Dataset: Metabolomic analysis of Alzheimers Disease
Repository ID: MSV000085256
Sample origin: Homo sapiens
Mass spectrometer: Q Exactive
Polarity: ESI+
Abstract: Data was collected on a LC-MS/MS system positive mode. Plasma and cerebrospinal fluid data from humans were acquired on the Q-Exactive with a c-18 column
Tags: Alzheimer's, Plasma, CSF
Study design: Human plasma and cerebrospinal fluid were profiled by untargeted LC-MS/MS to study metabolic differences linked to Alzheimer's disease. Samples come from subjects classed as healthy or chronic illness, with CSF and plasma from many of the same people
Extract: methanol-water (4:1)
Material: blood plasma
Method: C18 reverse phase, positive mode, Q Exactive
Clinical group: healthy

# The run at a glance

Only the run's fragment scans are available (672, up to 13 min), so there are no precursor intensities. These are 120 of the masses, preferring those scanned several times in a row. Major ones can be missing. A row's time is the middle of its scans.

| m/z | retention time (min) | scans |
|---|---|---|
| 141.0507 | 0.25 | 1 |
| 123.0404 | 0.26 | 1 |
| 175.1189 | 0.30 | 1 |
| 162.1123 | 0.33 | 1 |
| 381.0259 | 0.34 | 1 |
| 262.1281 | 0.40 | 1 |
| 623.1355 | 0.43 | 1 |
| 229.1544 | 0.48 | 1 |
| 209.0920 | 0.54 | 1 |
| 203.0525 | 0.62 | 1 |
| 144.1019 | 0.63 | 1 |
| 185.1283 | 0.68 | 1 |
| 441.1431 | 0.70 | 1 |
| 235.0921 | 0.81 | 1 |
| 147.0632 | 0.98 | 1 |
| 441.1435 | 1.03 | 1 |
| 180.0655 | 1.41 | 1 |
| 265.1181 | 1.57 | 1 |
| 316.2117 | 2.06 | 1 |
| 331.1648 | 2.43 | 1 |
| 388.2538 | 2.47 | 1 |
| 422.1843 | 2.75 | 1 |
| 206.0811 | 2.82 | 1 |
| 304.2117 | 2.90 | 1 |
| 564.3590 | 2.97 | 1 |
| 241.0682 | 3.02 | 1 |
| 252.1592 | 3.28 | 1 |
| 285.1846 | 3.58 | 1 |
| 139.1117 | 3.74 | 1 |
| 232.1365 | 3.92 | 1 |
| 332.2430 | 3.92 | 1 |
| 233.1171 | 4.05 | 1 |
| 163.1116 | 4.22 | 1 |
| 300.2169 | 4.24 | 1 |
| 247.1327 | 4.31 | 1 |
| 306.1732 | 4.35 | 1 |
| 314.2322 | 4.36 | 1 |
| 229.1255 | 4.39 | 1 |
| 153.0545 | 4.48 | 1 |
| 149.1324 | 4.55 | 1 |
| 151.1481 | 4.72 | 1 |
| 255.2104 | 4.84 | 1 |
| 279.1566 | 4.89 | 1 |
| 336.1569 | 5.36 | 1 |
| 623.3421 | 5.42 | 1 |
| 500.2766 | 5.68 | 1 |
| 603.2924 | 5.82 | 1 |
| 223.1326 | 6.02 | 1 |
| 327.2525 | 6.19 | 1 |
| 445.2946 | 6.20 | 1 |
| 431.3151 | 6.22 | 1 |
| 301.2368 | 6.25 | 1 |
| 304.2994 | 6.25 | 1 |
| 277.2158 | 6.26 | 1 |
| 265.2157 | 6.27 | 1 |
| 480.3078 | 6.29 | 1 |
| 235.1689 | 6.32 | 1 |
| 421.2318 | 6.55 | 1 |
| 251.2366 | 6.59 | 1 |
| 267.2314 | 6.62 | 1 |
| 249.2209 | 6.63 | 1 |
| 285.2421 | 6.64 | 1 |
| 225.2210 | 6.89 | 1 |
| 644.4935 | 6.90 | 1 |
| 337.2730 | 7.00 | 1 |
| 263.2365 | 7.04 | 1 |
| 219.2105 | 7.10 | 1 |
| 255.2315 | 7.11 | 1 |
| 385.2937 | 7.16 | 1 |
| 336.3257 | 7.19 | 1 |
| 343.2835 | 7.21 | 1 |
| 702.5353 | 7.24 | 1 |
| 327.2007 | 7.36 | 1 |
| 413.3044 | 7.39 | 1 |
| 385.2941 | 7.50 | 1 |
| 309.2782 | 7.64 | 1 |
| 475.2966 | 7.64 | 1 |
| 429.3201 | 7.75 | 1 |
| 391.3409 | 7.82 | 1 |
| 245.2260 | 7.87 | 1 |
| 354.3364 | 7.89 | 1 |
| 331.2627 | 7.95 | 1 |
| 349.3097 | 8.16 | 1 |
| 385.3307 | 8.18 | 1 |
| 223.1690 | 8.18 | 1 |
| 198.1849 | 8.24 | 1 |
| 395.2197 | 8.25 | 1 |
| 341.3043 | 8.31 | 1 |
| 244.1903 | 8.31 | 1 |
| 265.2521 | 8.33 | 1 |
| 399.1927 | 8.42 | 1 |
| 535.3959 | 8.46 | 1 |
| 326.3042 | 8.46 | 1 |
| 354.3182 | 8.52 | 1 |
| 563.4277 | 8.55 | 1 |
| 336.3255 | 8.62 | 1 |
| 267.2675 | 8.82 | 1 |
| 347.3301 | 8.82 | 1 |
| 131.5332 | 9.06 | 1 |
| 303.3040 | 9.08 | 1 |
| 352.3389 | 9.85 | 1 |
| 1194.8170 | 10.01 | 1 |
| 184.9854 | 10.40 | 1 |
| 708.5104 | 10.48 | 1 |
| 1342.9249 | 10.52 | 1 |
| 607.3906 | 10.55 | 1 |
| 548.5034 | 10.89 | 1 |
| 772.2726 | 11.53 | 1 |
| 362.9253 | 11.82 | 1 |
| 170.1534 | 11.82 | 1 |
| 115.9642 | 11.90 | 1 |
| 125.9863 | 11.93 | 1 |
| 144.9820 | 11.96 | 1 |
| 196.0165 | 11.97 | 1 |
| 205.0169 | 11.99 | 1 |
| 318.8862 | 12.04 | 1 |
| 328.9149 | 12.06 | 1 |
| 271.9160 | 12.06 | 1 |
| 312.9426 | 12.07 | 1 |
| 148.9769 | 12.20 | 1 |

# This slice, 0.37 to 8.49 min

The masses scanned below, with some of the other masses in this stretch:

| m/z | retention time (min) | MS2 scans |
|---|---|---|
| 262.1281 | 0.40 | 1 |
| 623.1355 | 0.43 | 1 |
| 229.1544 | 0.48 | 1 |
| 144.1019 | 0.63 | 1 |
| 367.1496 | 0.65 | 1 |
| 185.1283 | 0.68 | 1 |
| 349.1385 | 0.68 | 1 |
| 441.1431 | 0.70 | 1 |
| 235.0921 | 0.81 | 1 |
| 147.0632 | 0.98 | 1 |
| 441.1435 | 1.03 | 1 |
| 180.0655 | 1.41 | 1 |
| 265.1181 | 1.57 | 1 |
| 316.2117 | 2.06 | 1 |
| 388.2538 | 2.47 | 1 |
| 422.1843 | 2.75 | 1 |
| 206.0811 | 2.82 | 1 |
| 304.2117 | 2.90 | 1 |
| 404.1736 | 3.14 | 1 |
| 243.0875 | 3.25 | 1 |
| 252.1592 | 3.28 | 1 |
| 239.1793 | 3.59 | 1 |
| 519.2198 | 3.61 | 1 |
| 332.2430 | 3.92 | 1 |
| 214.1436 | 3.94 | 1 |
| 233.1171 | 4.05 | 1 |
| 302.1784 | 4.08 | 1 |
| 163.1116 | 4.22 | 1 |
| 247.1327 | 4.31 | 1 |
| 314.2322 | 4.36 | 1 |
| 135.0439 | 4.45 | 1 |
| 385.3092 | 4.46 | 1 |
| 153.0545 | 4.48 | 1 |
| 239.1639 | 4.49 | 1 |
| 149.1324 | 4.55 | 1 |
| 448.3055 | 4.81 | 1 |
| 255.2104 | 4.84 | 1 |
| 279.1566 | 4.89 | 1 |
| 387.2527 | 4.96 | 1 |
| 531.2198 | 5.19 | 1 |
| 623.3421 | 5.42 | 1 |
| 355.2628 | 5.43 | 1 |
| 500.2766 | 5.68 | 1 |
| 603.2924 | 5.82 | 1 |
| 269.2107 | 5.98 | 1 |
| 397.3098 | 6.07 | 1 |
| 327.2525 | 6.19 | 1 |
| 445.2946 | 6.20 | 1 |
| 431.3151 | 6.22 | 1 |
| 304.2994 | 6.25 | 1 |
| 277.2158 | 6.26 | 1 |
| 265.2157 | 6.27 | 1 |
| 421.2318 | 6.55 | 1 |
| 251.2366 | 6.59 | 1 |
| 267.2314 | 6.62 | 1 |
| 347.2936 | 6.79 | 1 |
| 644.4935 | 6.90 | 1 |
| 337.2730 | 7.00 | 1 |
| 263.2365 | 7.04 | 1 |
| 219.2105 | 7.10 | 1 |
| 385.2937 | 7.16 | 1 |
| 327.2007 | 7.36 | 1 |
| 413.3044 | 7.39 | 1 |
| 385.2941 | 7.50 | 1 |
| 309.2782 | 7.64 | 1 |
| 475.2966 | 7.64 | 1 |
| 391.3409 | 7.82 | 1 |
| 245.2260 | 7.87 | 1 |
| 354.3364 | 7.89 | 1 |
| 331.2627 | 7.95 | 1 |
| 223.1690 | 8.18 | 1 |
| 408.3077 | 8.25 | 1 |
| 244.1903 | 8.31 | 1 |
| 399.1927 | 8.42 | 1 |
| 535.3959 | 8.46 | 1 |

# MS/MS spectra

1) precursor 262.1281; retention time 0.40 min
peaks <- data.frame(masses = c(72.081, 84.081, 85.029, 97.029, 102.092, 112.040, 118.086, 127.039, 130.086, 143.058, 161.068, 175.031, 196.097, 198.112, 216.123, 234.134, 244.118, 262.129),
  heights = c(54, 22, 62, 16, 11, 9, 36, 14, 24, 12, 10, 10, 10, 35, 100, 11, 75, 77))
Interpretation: acylcarnitine; CAR 4:1;O2; C11H19NO6; [M+H]+.
Assigned peaks:
- m/z 72.081 C4H10N+
- m/z 84.081 C5H10N+
- m/z 85.029 C4H5O2+
- m/z 97.029 C5H5O2+
- m/z 102.092 C5H12NO+
- m/z 112.040 C5H6NO2+
- m/z 118.086 C5H12NO2+
- m/z 127.039 C6H7O3+
- m/z 130.086 C6H12NO2+
- m/z 196.097 C10H14NO3+
- m/z 198.112 C10H16NO3+
- m/z 216.123 C10H18NO4+
- m/z 234.134 C10H20NO5+
- m/z 244.118 C11H18NO5+
- m/z 262.129 precursor

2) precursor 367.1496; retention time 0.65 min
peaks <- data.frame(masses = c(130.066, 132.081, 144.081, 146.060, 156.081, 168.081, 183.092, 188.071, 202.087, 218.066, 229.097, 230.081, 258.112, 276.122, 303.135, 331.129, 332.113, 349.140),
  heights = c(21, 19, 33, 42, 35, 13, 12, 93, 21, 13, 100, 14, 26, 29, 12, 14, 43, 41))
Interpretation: Likely 1-beta-D-Glucopyranosyl-L-tryptophan, NC(Cc1cn(C2OC(CO)C(O)C(O)C2O)c2ccccc12)C(=O)O or a close isomer (C17H22N2O7, [M+H]+). Confidence 0.86.
Assigned peaks:
- m/z 130.066 C9H8N+
- m/z 132.081 C9H10N+
- m/z 144.081 C10H10N+
- m/z 146.060 C9H8NO+
- m/z 156.081 C11H10N+
- m/z 168.081 C12H10N+
- m/z 183.092 C12H11N2+
- m/z 188.071 C11H10NO2+
- m/z 202.087 C12H12NO2+
- m/z 218.066 C8H12NO6+
- m/z 229.097 C13H13N2O2+
- m/z 230.081 C13H12NO3+
- m/z 258.112 C15H16NO3+
- m/z 303.135 C16H19N2O4+
- m/z 331.129 C17H19N2O5+
- m/z 332.113 C17H18NO6+
- m/z 349.140 C17H21N2O6+

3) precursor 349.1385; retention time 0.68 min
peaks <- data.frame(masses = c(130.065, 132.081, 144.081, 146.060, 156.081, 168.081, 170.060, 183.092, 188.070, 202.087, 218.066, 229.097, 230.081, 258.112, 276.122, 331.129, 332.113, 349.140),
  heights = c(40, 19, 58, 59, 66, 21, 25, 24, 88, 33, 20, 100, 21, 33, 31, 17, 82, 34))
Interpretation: Appears at about the same time as scan 2, and the two masses fit one molecule, C17H22N2O7, as [M+H]+ there and [M+H-H2O]+ here. That would make the ion C17H21N2O6+.
Assigned peaks:
- m/z 130.065 C9H8N+
- m/z 132.081 C9H10N+
- m/z 144.081 C10H10N+
- m/z 146.060 C9H8NO+
- m/z 156.081 C11H10N+
- m/z 168.081 C12H10N+
- m/z 170.060 C11H8NO+
- m/z 183.092 C12H11N2+
- m/z 188.070 C11H10NO2+
- m/z 202.087 C12H12NO2+
- m/z 218.066 C8H12NO6+
- m/z 229.097 C13H13N2O2+
- m/z 230.081 C13H12NO3+
- m/z 258.112 C15H16NO3+
- m/z 331.129 C17H19N2O5+
- m/z 332.113 C17H18NO6+
- m/z 349.140 precursor

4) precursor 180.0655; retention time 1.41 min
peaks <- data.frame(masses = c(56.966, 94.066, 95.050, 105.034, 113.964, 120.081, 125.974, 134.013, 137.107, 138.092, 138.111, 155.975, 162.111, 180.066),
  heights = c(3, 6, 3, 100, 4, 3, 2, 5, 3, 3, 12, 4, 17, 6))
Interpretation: The ion is C9H10NO3+. Confidence 0.92. Likely class: Benzene and substituted derivatives.
Assigned peaks:
- m/z 94.066 C6H8N+
- m/z 105.034 C7H5O+
- m/z 180.066 precursor

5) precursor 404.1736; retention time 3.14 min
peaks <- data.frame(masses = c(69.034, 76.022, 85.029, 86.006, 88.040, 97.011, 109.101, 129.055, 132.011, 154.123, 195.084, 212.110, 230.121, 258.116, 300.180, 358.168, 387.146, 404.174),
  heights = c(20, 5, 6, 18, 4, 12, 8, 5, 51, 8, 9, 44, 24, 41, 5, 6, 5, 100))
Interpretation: Formula only (level 4): ion C18H30NO7S+; adduct uncertain.
Assigned peaks:
- m/z 69.034 C4H5O+
- m/z 76.022 C2H6NS+
- m/z 85.029 C4H5O2+
- m/z 86.006 C3H4NS+
- m/z 88.040 C3H6NO2+
- m/z 97.011 C5H5S+
- m/z 109.101 C8H13+
- m/z 129.055 C6H9O3+
- m/z 132.011 C4H6NO2S+
- m/z 154.123 C9H16NO+
- m/z 195.084 C11H15OS+
- m/z 212.110 C11H18NOS+
- m/z 230.121 C11H20NO2S+
- m/z 258.116 C12H20NO3S+
- m/z 300.180 C15H26NO5+
- m/z 358.168 C17H28NO5S+
- m/z 404.174 precursor

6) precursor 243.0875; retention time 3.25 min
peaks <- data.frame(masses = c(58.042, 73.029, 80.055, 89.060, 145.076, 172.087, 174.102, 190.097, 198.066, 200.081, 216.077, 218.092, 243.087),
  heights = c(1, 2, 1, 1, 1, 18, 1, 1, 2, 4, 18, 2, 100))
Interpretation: Putatively lumichrome (C12H10N4O2, [M+H]+): c12nc3cc(C)c(C)cc3nc1nc(O)nc2O.
Assigned peaks:
- m/z 172.087 C10H10N3+
- m/z 198.066 C11H8N3O+
- m/z 200.081 C11H10N3O+
- m/z 216.077 C11H10N3O2+
- m/z 243.087 precursor

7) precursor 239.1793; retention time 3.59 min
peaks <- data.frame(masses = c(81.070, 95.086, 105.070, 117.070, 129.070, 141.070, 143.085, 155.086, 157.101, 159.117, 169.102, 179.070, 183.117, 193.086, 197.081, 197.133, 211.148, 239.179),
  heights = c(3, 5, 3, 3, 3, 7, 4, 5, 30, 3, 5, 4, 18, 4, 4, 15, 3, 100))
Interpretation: The ion is C18H23+. Confidence 1.00.
Assigned peaks:
- m/z 81.070 C6H9+
- m/z 95.086 C7H11+
- m/z 105.070 C8H9+
- m/z 117.070 C9H9+
- m/z 129.070 C10H9+
- m/z 141.070 C11H9+
- m/z 143.085 C11H11+
- m/z 155.086 C12H11+
- m/z 157.101 C12H13+
- m/z 159.117 C12H15+
- m/z 169.102 C13H13+
- m/z 183.117 C14H15+
- m/z 197.133 C15H17+
- m/z 211.148 C16H19+
- m/z 239.179 precursor

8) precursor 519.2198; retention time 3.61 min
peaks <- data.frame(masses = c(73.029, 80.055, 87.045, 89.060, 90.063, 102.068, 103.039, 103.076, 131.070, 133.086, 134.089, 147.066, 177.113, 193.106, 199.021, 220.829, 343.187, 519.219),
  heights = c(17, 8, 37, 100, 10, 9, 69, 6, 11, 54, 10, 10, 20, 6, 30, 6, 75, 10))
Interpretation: Ion formula probably C25H36NaO10+. Confidence 0.76.
Assigned peaks:
- m/z 73.029 C3H5O2+
- m/z 87.045 C4H7O2+
- m/z 89.060 C4H9O2+
- m/z 103.039 C4H7O3+
- m/z 103.076 C5H11O2+
- m/z 131.070 C6H11O3+
- m/z 133.086 C6H13O3+
- m/z 147.066 C6H11O4+
- m/z 177.113 C8H17O4+
- m/z 199.021 C6H8NaO6+
- m/z 519.219 precursor

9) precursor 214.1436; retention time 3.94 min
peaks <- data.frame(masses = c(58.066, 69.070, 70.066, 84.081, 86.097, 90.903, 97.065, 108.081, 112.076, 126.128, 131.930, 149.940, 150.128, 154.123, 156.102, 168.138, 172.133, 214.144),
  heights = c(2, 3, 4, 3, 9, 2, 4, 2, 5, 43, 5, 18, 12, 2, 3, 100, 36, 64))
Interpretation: Ion C11H20NO3+, likely [M+H]+ of C11H19NO3; structure open. Confidence 0.97.
Possible structures for C11H19NO3 [M+H]+ (probability):
- 4-methyl-2-[[(Z)-4-oxopent-2-en-2-yl]amino]pentanoic acid, CC(=O)C=C(C)NC(CC(C)C)C(=O)O (0.30)
- CCC(C)C(NC(C)=CC(C)=O)C(=O)O (in silico) (0.03)
- none of these (0.67)
Assigned peaks:
- m/z 86.097 C5H12N+
- m/z 97.065 C6H9O+
- m/z 112.076 C6H10NO+
- m/z 126.128 C8H16N+
- m/z 150.128 C10H16N+
- m/z 168.138 C10H18NO+
- m/z 172.133 C9H18NO2+
- m/z 214.144 precursor

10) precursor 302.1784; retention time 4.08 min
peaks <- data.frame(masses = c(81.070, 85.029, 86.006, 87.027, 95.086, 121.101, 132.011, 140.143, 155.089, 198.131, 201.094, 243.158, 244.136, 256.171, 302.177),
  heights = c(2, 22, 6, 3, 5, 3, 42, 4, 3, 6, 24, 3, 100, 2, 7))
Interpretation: Ion C15H28NO3S+, likely [M+H]+ of C15H27NO3S; structure open. Confidence 0.82.
Assigned peaks:
- m/z 85.029 C4H5O2+
- m/z 86.006 C3H4NS+
- m/z 95.086 C7H11+
- m/z 132.011 C4H6NO2S+
- m/z 140.143 C9H18N+
- m/z 198.131 C11H20NS+
- m/z 201.094 C10H17O2S+
- m/z 244.136 C12H22NO2S+
- m/z 302.177 precursor

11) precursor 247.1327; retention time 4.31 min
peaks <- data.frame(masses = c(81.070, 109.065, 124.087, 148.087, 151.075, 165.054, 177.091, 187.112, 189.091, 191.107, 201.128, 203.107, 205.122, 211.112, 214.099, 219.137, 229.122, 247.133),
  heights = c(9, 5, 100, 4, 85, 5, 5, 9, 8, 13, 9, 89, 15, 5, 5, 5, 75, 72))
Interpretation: The ion is C15H19O3+. Confidence 1.00.
Assigned peaks:
- m/z 81.070 C6H9+
- m/z 109.065 C7H9O+
- m/z 151.075 C9H11O2+
- m/z 165.054 C9H9O3+
- m/z 177.091 C11H13O2+
- m/z 187.112 C13H15O+
- m/z 189.091 C12H13O2+
- m/z 191.107 C12H15O2+
- m/z 201.128 C14H17O+
- m/z 203.107 C13H15O2+
- m/z 211.112 C15H15O+
- m/z 219.137 C14H19O2+
- m/z 229.122 C15H17O2+
- m/z 247.133 precursor

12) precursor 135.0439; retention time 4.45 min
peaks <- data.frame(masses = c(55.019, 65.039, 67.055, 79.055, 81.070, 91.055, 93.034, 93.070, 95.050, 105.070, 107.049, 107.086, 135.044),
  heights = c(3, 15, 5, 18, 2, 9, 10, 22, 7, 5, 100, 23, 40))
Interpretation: The ion is C8H7O2+. Confidence 1.00.
Assigned peaks:
- m/z 65.039 C5H5+
- m/z 79.055 C6H7+
- m/z 91.055 C7H7+
- m/z 93.034 C6H5O+
- m/z 107.049 C7H7O+
- m/z 135.044 precursor

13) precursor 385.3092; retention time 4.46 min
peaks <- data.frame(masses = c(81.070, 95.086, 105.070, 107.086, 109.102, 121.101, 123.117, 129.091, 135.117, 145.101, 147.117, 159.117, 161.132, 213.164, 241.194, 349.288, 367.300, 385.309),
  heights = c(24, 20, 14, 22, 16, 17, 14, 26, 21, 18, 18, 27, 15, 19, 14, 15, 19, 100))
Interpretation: The ion is C26H41O2+. Confidence 1.00. Likely class: Steroids and steroid derivatives.
Assigned peaks:
- m/z 81.070 C6H9+
- m/z 95.086 C7H11+
- m/z 105.070 C8H9+
- m/z 107.086 C8H11+
- m/z 109.102 C8H13+
- m/z 121.101 C9H13+
- m/z 123.117 C9H15+
- m/z 129.091 C7H13O2+
- m/z 135.117 C10H15+
- m/z 145.101 C11H13+
- m/z 147.117 C11H15+
- m/z 159.117 C12H15+
- m/z 161.132 C12H17+
- m/z 213.164 C16H21+
- m/z 367.300 C26H39O+
- m/z 385.309 precursor

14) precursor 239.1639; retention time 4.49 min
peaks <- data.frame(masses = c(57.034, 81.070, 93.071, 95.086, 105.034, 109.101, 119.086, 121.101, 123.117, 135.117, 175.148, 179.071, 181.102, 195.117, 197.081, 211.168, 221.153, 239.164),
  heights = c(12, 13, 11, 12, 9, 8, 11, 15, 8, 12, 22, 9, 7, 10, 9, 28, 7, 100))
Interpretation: The ion is C14H23O3+. Confidence 0.99.
Assigned peaks:
- m/z 57.034 C3H5O+
- m/z 81.070 C6H9+
- m/z 93.071 C7H9+
- m/z 95.086 C7H11+
- m/z 105.034 C7H5O+
- m/z 109.101 C8H13+
- m/z 119.086 C9H11+
- m/z 121.101 C9H13+
- m/z 123.117 C9H15+
- m/z 135.117 C10H15+
- m/z 175.148 C13H19+
- m/z 221.153 C14H21O2+
- m/z 239.164 precursor

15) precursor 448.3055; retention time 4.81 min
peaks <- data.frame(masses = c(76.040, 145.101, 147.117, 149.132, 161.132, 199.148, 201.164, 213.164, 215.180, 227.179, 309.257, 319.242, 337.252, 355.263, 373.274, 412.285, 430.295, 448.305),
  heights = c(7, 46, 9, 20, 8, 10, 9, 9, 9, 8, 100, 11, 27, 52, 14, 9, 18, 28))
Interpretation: The ion is C26H42NO5+. Confidence 1.00.
Assigned peaks:
- m/z 76.040 C2H6NO2+
- m/z 145.101 C11H13+
- m/z 147.117 C11H15+
- m/z 149.132 C11H17+
- m/z 161.132 C12H17+
- m/z 199.148 C15H19+
- m/z 201.164 C15H21+
- m/z 213.164 C16H21+
- m/z 215.180 C16H23+
- m/z 227.179 C17H23+
- m/z 309.257 C23H33+
- m/z 319.242 C24H31+
- m/z 337.252 C24H33O+
- m/z 355.263 C24H35O2+
- m/z 373.274 C24H37O3+
- m/z 412.285 C26H38NO3+
- m/z 430.295 C26H40NO4+
- m/z 448.305 precursor

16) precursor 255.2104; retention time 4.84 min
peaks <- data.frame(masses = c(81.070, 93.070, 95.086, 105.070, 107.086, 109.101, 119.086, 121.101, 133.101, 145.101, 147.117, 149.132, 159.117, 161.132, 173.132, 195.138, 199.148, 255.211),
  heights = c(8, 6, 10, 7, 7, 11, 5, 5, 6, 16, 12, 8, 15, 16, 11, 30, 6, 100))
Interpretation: The ion is C19H27+. Confidence 0.96.
Assigned peaks:
- m/z 81.070 C6H9+
- m/z 93.070 C7H9+
- m/z 95.086 C7H11+
- m/z 105.070 C8H9+
- m/z 107.086 C8H11+
- m/z 109.101 C8H13+
- m/z 119.086 C9H11+
- m/z 121.101 C9H13+
- m/z 133.101 C10H13+
- m/z 145.101 C11H13+
- m/z 147.117 C11H15+
- m/z 149.132 C11H17+
- m/z 159.117 C12H15+
- m/z 161.132 C12H17+
- m/z 173.132 C13H17+
- m/z 199.148 C15H19+
- m/z 255.211 precursor

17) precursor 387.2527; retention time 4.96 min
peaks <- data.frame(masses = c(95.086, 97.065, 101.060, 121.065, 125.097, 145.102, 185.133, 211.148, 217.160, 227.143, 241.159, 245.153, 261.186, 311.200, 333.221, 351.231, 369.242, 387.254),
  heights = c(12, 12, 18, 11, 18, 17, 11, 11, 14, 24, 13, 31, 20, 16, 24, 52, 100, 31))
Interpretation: The ion is C24H35O4+. Confidence 1.00.
Possible structures (probability):
- 12alpha-hydroxy-3-oxochola-4,6-dien-24-oate, CC(CCC(=O)O)C1CCC2C3C=CC4=CC(=O)CCC4(C)C3CC(O)C12C as [M+H]+ (0.21)
- 7alpha,12alpha-dihydroxy-3-oxochol-4-en-24-oate, CC(CCC(=O)O)C1CCC2C3C(O)CC4=CC(=O)CCC4(C)C3CC(O)C12C as [M+H-H2O]+ (0.03)
- none of these (0.76)
Assigned peaks:
- m/z 95.086 C7H11+
- m/z 97.065 C6H9O+
- m/z 101.060 C5H9O2+
- m/z 121.065 C8H9O+
- m/z 125.097 C8H13O+
- m/z 145.102 C11H13+
- m/z 185.133 C14H17+
- m/z 211.148 C16H19+
- m/z 217.160 C15H21O+
- m/z 227.143 C16H19O+
- m/z 241.159 C17H21O+
- m/z 261.186 C17H25O2+
- m/z 369.242 C24H33O3+
- m/z 387.254 precursor

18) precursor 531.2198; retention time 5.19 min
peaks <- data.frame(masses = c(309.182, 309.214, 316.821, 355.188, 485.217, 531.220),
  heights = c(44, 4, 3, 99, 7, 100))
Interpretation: The ion is C26H36NaO10+. Confidence 0.97.
Assigned peaks:
- m/z 309.182 C19H26NaO2+
- m/z 355.188 C20H28NaO4+
- m/z 531.220 precursor

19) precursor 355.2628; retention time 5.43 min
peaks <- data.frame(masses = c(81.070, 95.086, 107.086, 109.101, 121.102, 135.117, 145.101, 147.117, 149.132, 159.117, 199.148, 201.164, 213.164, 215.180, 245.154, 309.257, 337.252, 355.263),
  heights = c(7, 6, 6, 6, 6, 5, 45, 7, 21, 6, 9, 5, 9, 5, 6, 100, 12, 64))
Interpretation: The ion is C24H35O2+. Confidence 1.00.
Assigned peaks:
- m/z 81.070 C6H9+
- m/z 95.086 C7H11+
- m/z 107.086 C8H11+
- m/z 109.101 C8H13+
- m/z 121.102 C9H13+
- m/z 135.117 C10H15+
- m/z 145.101 C11H13+
- m/z 147.117 C11H15+
- m/z 149.132 C11H17+
- m/z 159.117 C12H15+
- m/z 199.148 C15H19+
- m/z 201.164 C15H21+
- m/z 213.164 C16H21+
- m/z 215.180 C16H23+
- m/z 245.154 C16H21O2+
- m/z 309.257 C23H33+
- m/z 337.252 C24H33O+
- m/z 355.263 precursor

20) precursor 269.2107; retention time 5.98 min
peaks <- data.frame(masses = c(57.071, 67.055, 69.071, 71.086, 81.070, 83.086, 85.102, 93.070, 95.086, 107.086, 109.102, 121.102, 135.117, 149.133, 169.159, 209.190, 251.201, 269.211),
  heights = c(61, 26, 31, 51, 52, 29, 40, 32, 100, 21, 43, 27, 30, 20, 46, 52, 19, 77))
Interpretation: The ion is C16H29O3+. Confidence 1.00.
Assigned peaks:
- m/z 57.071 C4H9+
- m/z 67.055 C5H7+
- m/z 69.071 C5H9+
- m/z 71.086 C5H11+
- m/z 81.070 C6H9+
- m/z 83.086 C6H11+
- m/z 85.102 C6H13+
- m/z 93.070 C7H9+
- m/z 95.086 C7H11+
- m/z 107.086 C8H11+
- m/z 109.102 C8H13+
- m/z 121.102 C9H13+
- m/z 135.117 C10H15+
- m/z 149.133 C11H17+
- m/z 169.159 C11H21O+
- m/z 209.190 C14H25O+
- m/z 251.201 C16H27O2+
- m/z 269.211 precursor

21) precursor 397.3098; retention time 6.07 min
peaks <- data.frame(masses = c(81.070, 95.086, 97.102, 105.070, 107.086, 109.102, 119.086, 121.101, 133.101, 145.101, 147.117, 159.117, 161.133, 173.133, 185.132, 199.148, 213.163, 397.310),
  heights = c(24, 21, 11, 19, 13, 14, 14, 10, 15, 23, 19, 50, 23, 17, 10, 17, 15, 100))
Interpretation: The ion is C27H41O2+. Confidence 1.00. Likely class: Steroids and steroid derivatives.
Possible structures (probability):
- 3beta,7alpha-Dihydroxy-5-cholestenoate, CC(CCCC(C)C1CCC2C3C(O)C=C4CC(O)CCC4(C)C3CCC12C)C(=O)O as [M+H-2H2O]+ (0.22)
- CC(CCCC(C)C1CCC2C3C=CC4=CC(O)CCC4(C)C3CCC12C)C(=O)O as [M+H-H2O]+ (0.04)
- 3beta,4beta-dihydroxycholest-5-en-26-oate, CC(CCCC(C)C1CCC2C3CC=C4C(O)C(O)CCC4(C)C3CCC12C)C(=O)O as [M+H-2H2O]+ (0.04)
- none of these (0.70)
Assigned peaks:
- m/z 81.070 C6H9+
- m/z 95.086 C7H11+
- m/z 97.102 C7H13+
- m/z 105.070 C8H9+
- m/z 107.086 C8H11+
- m/z 109.102 C8H13+
- m/z 119.086 C9H11+
- m/z 121.101 C9H13+
- m/z 133.101 C10H13+
- m/z 145.101 C11H13+
- m/z 147.117 C11H15+
- m/z 159.117 C12H15+
- m/z 161.133 C12H17+
- m/z 173.133 C13H17+
- m/z 185.132 C14H17+
- m/z 199.148 C15H19+
- m/z 397.310 precursor

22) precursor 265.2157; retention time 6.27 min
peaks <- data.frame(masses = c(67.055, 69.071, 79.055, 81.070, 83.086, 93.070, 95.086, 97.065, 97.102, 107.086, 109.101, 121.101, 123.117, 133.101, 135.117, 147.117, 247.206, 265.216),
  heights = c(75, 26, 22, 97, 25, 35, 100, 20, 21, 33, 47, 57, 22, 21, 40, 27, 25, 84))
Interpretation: The ion is C17H29O2+. Confidence 1.00. Likely class: Fatty Acyls.
Assigned peaks:
- m/z 67.055 C5H7+
- m/z 69.071 C5H9+
- m/z 79.055 C6H7+
- m/z 81.070 C6H9+
- m/z 83.086 C6H11+
- m/z 93.070 C7H9+
- m/z 95.086 C7H11+
- m/z 97.065 C6H9O+
- m/z 97.102 C7H13+
- m/z 107.086 C8H11+
- m/z 109.101 C8H13+
- m/z 121.101 C9H13+
- m/z 123.117 C9H15+
- m/z 133.101 C10H13+
- m/z 135.117 C10H15+
- m/z 147.117 C11H15+
- m/z 247.206 C17H27O+
- m/z 265.216 precursor

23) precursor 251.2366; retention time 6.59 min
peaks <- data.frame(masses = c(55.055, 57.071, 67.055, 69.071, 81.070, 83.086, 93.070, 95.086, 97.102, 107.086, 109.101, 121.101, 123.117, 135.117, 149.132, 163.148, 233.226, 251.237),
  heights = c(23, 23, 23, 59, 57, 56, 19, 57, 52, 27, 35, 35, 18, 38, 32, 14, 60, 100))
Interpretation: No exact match. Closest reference: FA 16:1 ([M+H-H2O]+ 237.2213), shifted by +14.0157 (+CH2). 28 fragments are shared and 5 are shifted. That gives C17H31O+. Most simply one more CH2 (methylated form or homolog), position undetermined.
Assigned peaks:
- m/z 55.055 C4H7+
- m/z 57.071 C4H9+
- m/z 67.055 C5H7+
- m/z 69.071 C5H9+
- m/z 81.070 C6H9+
- m/z 83.086 C6H11+
- m/z 93.070 C7H9+
- m/z 95.086 C7H11+
- m/z 97.102 C7H13+
- m/z 107.086 C8H11+
- m/z 109.101 C8H13+
- m/z 121.101 C9H13+
- m/z 123.117 C9H15+
- m/z 135.117 C10H15+
- m/z 149.132 C11H17+
- m/z 163.148 C12H19+
- m/z 233.226 C17H29+
- m/z 251.237 precursor

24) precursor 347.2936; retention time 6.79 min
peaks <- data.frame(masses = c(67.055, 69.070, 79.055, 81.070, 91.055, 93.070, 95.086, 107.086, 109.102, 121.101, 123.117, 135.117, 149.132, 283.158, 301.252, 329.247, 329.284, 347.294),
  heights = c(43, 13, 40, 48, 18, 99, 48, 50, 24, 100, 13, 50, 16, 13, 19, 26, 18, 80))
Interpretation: The ion is C23H39O2+. Confidence 0.99.
Assigned peaks:
- m/z 67.055 C5H7+
- m/z 69.070 C5H9+
- m/z 79.055 C6H7+
- m/z 81.070 C6H9+
- m/z 91.055 C7H7+
- m/z 93.070 C7H9+
- m/z 95.086 C7H11+
- m/z 107.086 C8H11+
- m/z 109.102 C8H13+
- m/z 121.101 C9H13+
- m/z 123.117 C9H15+
- m/z 135.117 C10H15+
- m/z 149.132 C11H17+
- m/z 301.252 C21H33O+
- m/z 329.284 C23H37O+
- m/z 347.294 precursor

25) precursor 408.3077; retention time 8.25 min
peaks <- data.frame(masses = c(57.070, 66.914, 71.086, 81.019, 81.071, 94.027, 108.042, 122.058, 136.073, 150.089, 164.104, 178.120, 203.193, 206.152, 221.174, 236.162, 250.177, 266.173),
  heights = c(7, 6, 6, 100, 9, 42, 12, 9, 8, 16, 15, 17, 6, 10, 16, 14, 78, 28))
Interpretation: Low-mass fragments fit 81.071 C6H9+, 57.070 C4H9+.

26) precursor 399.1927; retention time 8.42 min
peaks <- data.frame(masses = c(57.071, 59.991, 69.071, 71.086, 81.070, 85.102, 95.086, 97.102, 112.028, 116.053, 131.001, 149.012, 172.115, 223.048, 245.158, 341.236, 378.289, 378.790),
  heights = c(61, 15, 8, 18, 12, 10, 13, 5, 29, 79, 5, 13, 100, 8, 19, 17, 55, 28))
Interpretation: Low-mass fragments fit 97.102 C7H13+, 95.086 C7H11+, 85.102 C6H13+, 81.070 C6H9+, 71.086 C5H11+, 69.071 C5H9+.

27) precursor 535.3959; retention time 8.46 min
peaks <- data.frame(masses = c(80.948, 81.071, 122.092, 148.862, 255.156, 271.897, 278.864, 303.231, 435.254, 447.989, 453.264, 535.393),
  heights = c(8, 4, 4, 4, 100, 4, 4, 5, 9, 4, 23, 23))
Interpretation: Ion formula probably C30H56NaO6+. Confidence 0.50.
Assigned peaks:
- m/z 255.156 C12H24NaO4+
- m/z 303.231 C18H32NaO2+
- m/z 535.393 precursor

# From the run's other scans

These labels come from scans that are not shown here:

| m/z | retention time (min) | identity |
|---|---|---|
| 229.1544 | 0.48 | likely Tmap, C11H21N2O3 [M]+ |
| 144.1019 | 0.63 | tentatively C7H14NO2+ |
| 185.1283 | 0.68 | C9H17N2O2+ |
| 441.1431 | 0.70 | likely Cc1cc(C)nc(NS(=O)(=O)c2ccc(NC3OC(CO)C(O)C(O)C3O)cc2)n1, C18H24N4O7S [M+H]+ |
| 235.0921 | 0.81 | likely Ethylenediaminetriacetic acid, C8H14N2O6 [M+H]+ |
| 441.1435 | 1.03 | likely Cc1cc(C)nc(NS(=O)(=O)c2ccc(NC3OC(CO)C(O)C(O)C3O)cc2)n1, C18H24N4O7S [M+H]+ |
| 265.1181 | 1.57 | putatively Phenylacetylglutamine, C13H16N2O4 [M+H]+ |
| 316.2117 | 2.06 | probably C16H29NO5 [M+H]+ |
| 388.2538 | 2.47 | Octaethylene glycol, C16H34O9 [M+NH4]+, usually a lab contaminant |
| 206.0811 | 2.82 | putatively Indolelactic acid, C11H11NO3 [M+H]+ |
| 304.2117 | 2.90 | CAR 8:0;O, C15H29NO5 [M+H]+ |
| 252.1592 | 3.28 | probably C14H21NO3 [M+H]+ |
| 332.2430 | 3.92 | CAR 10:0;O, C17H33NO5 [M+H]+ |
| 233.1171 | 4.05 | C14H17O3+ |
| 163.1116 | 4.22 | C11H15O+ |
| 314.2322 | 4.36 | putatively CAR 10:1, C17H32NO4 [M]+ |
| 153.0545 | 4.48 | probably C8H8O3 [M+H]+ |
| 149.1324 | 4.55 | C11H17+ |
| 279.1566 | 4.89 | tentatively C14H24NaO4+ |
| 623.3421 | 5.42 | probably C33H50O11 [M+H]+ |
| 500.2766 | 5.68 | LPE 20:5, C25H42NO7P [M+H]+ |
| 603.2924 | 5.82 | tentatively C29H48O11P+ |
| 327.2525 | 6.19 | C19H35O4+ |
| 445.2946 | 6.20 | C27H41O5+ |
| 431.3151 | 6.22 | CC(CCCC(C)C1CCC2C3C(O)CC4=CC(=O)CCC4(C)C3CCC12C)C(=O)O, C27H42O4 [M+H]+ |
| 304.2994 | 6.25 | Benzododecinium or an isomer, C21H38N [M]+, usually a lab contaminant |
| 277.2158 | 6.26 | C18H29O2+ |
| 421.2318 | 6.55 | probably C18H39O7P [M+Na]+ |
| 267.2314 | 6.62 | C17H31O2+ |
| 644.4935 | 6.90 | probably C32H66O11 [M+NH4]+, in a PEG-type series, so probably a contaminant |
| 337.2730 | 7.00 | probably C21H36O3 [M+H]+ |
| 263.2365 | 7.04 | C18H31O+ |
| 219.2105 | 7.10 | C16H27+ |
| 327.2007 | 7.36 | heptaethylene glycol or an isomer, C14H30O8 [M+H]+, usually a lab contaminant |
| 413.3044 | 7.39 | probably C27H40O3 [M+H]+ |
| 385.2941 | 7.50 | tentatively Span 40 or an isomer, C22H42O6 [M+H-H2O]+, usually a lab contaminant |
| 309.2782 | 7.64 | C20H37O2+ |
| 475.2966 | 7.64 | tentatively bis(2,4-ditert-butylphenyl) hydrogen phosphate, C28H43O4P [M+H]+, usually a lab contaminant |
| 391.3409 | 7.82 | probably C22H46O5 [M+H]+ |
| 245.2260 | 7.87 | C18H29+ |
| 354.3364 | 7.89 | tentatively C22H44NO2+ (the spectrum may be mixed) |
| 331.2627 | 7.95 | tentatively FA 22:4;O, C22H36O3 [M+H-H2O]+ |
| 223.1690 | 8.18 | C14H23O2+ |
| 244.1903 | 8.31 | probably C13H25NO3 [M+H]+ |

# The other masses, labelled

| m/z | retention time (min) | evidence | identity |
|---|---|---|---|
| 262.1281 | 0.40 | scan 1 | CAR 4:1;O2, C11H19NO6 [M+H]+ |
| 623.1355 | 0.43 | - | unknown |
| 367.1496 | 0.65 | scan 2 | likely 1-beta-D-Glucopyranosyl-L-tryptophan or an isomer, C17H22N2O7 [M+H]+ |
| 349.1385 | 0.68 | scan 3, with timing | probably [M+H-H2O]+ of the molecule that gives 367.1496 (likely 1-beta-D-Glucopyranosyl-L-tryptophan or an isomer) |
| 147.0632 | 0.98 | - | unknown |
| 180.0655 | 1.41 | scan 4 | C9H10NO3+ |
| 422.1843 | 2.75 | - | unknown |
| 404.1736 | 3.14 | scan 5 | C18H30NO7S+ |
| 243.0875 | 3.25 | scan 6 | putatively lumichrome, C12H10N4O2 [M+H]+ |
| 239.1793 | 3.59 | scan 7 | C18H23+ |
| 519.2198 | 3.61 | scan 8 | tentatively C25H36NaO10+ |
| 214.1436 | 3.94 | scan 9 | probably C11H19NO3 [M+H]+ |
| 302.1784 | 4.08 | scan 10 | probably C15H27NO3S [M+H]+ |
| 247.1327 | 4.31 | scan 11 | C15H19O3+ |
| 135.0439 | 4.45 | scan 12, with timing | probably [M+H-H2O]+ of the molecule that gives 153.0545 (C8H8O3) |
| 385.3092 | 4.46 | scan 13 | C26H41O2+ |
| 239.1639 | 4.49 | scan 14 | C14H23O3+ |
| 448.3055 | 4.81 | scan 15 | C26H42NO5+ |
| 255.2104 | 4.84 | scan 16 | C19H27+ |
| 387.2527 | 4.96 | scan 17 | C24H35O4+ |
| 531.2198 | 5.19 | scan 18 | C26H36NaO10+ |
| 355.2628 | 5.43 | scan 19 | C24H35O2+ |
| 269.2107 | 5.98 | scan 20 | C16H29O3+ |
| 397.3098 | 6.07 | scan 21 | C27H41O2+ |
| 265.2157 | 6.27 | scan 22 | C17H29O2+ |
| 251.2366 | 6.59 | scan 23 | C17H31O+ |
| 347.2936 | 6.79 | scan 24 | C23H39O2+ |
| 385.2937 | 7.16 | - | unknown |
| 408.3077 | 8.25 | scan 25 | unknown |
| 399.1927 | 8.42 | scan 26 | unknown |
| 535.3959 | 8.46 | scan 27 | tentatively C30H56NaO6+ |

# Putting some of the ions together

- At 0.65 min, 2 masses probably come from one molecule, likely 1-beta-D-Glucopyranosyl-L-tryptophan or an isomer (C17H22N2O7): 367.1496 [M+H]+ and 349.1385 [M+H-H2O]+.
- At 4.48 min, 2 masses probably come from one molecule, C8H8O3: 153.0545 [M+H]+ and 135.0439 [M+H-H2O]+.